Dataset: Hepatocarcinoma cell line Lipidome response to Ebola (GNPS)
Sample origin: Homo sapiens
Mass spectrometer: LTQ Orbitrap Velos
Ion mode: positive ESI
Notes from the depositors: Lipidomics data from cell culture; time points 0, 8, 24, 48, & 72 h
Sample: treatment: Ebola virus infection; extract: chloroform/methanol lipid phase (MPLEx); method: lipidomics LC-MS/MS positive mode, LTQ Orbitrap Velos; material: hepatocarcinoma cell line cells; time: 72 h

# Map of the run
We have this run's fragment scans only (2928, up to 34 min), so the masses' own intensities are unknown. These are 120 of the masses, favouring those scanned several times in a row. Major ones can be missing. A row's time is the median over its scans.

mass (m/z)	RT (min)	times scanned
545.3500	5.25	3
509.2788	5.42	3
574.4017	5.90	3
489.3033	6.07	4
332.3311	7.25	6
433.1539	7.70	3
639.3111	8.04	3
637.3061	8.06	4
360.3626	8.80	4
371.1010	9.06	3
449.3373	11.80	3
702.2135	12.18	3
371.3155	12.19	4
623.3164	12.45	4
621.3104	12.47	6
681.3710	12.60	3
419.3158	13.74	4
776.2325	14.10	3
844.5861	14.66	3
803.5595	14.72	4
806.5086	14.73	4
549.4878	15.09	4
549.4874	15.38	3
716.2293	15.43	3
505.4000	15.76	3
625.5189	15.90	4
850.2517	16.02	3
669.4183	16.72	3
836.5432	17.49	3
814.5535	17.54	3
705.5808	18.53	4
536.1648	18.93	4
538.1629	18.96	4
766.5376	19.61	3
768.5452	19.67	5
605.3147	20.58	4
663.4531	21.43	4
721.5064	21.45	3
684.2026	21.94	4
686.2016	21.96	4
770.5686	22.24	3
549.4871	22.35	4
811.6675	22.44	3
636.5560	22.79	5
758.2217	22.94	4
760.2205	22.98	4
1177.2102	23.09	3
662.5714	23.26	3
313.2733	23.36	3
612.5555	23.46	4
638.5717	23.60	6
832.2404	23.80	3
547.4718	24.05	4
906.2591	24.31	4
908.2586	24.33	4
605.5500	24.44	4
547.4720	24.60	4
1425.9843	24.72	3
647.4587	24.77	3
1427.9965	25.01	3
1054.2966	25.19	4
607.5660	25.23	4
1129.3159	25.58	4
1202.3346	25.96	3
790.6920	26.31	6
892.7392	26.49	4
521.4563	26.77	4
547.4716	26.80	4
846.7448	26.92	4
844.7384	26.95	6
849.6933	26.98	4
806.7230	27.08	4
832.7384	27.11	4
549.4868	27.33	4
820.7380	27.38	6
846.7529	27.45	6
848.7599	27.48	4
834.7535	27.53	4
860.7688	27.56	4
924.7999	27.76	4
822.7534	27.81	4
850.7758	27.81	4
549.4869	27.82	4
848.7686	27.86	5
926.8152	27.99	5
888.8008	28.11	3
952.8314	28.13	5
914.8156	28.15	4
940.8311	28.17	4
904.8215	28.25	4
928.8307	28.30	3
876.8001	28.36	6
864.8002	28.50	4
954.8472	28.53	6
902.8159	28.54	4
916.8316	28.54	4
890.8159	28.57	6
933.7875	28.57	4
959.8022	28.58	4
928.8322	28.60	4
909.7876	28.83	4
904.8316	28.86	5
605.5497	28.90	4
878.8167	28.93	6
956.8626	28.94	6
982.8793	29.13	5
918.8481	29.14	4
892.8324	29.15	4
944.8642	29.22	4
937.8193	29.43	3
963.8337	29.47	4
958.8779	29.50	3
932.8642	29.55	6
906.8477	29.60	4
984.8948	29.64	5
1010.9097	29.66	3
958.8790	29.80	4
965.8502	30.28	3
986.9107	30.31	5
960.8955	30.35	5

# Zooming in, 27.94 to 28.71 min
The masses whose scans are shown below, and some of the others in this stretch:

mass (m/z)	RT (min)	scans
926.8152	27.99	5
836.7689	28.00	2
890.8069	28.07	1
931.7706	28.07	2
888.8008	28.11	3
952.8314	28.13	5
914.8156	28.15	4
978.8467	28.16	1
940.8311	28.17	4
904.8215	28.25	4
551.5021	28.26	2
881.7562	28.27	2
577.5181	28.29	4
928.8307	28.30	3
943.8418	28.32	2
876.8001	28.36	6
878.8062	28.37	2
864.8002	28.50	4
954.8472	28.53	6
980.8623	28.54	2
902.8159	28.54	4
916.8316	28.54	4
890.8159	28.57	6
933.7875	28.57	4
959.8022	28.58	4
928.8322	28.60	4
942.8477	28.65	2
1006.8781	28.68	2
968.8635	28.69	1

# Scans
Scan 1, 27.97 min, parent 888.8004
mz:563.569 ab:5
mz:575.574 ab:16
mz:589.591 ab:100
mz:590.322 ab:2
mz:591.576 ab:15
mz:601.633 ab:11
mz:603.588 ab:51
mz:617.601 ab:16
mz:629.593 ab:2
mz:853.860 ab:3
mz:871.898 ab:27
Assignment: The ion is C56H106NO6+. A better scan would help confirm this.

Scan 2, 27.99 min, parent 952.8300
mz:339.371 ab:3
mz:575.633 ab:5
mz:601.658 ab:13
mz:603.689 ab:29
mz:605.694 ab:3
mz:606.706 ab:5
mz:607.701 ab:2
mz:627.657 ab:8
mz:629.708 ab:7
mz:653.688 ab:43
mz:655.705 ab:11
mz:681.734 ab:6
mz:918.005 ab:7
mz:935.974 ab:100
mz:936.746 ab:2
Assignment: Tentative composition C61H110NO6+. A better scan would help confirm this. Much of the strong signal is not assigned to this ion.

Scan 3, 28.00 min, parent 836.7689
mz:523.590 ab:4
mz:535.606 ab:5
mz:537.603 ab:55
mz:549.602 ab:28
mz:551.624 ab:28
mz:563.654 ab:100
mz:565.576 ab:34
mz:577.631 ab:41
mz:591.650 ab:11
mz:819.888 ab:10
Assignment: Tentative composition C52H102NO6+. A better scan would help confirm this.

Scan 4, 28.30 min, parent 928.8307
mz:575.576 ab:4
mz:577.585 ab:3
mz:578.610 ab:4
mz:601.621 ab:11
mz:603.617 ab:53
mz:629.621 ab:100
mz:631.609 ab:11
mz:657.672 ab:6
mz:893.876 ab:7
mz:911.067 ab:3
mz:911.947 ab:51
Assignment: Tentative composition C59H110NO6+.

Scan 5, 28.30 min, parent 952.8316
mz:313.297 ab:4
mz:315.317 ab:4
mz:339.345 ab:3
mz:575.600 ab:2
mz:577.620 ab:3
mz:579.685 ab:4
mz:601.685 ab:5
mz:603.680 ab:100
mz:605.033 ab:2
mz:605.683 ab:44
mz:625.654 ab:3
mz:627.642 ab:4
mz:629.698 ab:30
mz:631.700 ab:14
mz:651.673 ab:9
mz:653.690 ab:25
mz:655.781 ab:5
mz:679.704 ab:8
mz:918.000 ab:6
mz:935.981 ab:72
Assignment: Tentative composition C61H110NO6+. Confidence 0.79.
Peak assignments: 603.680 C43H87+; 629.698 C45H89+

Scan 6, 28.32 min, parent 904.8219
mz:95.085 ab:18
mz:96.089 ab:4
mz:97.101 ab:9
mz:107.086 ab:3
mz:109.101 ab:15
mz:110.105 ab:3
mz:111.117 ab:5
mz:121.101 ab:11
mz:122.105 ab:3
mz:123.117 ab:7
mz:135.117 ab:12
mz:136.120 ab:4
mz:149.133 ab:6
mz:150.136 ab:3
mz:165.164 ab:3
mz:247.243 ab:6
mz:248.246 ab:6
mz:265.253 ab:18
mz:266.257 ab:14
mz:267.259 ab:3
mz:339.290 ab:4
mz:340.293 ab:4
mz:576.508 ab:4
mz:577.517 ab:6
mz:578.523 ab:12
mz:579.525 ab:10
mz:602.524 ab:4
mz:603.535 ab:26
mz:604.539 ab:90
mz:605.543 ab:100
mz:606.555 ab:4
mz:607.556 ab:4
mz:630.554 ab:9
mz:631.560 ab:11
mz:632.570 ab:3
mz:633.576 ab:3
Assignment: The ion is C57H108NO6+. What was isolated is the M+2 isotope of that ion.

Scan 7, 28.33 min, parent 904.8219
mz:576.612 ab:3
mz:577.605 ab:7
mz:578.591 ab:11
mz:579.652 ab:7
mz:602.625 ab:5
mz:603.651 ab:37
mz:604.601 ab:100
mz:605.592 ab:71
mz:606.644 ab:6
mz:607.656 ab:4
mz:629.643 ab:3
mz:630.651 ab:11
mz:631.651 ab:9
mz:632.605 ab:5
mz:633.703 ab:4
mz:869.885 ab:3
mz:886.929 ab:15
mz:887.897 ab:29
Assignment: Tentative composition C57H108NO6+. What was isolated is the M+2 isotope of that ion.

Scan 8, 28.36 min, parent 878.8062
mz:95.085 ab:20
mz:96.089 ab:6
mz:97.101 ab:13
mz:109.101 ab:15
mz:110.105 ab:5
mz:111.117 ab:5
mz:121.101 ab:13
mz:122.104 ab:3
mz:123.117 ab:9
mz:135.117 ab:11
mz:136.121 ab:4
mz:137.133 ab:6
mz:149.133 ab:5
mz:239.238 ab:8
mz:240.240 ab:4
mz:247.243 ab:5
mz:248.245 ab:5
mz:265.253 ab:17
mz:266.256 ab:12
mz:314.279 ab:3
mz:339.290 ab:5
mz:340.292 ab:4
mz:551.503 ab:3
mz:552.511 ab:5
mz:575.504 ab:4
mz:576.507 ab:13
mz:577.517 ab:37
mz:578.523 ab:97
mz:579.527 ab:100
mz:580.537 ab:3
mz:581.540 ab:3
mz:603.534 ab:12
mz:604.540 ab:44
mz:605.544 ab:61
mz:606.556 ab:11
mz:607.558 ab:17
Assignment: Tentative composition C55H106NO6+. What was isolated is the M+2 isotope of that ion.

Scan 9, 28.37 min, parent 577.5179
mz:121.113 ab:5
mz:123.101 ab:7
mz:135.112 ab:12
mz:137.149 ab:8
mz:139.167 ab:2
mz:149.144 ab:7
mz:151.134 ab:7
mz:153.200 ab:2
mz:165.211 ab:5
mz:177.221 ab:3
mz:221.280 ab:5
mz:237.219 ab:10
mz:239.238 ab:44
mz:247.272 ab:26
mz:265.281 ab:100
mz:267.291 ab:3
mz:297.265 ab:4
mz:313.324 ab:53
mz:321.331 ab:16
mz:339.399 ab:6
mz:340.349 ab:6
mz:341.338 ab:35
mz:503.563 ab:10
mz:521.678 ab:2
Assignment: The ion is C37H69O4+. A better scan would help confirm this. Much of the strong signal is not assigned to this ion.

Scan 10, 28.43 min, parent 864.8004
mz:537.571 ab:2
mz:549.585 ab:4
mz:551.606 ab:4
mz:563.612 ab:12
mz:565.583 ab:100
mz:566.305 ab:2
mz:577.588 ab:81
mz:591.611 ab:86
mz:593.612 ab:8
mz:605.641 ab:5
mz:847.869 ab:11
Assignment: Tentative composition C54H106NO6+.

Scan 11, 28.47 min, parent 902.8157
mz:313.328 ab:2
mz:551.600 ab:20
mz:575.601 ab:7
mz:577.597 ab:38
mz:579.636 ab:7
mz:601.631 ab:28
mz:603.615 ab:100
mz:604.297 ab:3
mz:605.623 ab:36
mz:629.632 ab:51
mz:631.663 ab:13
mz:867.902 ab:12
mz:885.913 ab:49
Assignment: The ion is C57H108NO6+.

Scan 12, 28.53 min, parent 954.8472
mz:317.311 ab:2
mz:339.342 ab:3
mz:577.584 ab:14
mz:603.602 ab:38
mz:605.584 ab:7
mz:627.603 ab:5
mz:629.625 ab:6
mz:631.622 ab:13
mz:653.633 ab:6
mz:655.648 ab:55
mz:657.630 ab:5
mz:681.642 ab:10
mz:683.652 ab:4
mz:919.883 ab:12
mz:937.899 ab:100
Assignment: The ion is C61H112NO6+. A better scan would help confirm this.

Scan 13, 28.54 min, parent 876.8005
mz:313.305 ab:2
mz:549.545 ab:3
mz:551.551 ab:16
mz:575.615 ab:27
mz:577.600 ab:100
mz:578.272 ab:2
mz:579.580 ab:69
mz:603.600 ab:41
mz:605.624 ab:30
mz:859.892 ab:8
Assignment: The ion is C55H106NO6+. A better scan would help confirm this.

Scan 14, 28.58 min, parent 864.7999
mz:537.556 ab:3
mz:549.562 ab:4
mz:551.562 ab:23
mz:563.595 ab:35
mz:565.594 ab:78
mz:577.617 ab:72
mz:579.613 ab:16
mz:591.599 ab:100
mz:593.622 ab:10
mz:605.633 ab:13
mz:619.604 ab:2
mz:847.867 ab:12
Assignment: Tentative composition C54H106NO6+. A better scan would help confirm this.

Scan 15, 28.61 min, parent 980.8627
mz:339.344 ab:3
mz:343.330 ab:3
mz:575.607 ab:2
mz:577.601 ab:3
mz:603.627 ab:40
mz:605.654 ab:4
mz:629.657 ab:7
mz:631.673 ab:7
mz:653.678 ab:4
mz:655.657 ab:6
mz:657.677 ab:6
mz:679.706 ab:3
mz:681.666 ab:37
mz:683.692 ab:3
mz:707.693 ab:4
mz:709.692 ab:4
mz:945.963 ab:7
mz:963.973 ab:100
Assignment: Tentative composition C63H114NO6+. A better scan would help confirm this. Much of the strong signal is not assigned to this ion.

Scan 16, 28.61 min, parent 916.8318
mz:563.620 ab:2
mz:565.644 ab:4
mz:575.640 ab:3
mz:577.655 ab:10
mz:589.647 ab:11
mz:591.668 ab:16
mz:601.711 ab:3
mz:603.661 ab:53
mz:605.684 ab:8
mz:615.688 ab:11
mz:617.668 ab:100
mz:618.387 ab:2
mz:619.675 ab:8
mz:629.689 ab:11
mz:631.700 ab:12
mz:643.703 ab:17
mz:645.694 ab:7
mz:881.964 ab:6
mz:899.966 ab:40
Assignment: Tentative composition C58H110NO6+.

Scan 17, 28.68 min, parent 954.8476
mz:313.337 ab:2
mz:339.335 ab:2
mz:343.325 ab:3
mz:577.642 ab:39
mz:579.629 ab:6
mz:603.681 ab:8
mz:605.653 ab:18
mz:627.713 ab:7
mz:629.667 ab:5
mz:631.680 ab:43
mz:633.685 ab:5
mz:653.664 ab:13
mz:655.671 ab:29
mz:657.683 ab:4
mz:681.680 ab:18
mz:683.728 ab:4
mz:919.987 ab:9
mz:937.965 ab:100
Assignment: The ion is C61H112NO6+. A better scan would help confirm this.

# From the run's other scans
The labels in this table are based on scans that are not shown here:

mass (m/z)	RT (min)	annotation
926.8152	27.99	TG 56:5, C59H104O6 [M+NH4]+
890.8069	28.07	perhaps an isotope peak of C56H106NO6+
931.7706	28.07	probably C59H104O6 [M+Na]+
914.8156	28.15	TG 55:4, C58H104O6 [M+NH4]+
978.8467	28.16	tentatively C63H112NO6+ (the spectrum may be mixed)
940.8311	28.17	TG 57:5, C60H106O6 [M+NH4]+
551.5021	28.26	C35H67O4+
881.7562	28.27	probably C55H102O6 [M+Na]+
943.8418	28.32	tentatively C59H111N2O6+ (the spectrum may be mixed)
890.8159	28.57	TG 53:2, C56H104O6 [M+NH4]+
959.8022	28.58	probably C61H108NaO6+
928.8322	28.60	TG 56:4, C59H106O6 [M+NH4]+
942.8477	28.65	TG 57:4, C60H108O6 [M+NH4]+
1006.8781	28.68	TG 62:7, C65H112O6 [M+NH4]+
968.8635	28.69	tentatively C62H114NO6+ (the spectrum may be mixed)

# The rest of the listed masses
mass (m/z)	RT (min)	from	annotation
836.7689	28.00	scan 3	tentatively C52H102NO6+
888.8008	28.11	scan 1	probably C56H106NO6+
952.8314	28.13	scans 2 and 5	tentatively C61H110NO6+ (the spectrum may be mixed)
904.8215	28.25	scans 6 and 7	perhaps an isotope peak of C57H108NO6+
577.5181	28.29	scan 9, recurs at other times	probably C37H69O4+ (the spectrum may be mixed) (perhaps background, or a peak's tail)
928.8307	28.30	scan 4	tentatively C59H110NO6+
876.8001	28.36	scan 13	probably C55H106NO6+
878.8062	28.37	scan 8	perhaps an isotope peak of C55H106NO6+
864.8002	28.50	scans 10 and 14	tentatively C54H106NO6+
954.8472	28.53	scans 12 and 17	probably C61H112NO6+
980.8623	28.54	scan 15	tentatively C63H114NO6+ (the spectrum may be mixed)
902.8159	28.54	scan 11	probably C57H108NO6+
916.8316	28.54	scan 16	tentatively C58H110NO6+
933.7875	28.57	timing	probably [M+Na]+ of the molecule that gives 928.8322 (TG 56:4)

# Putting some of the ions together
- At 28.60 min, 2 masses probably come from one molecule, TG 56:4 (C59H106O6): 928.8322 [M+NH4]+ and 933.7875 [M+Na]+.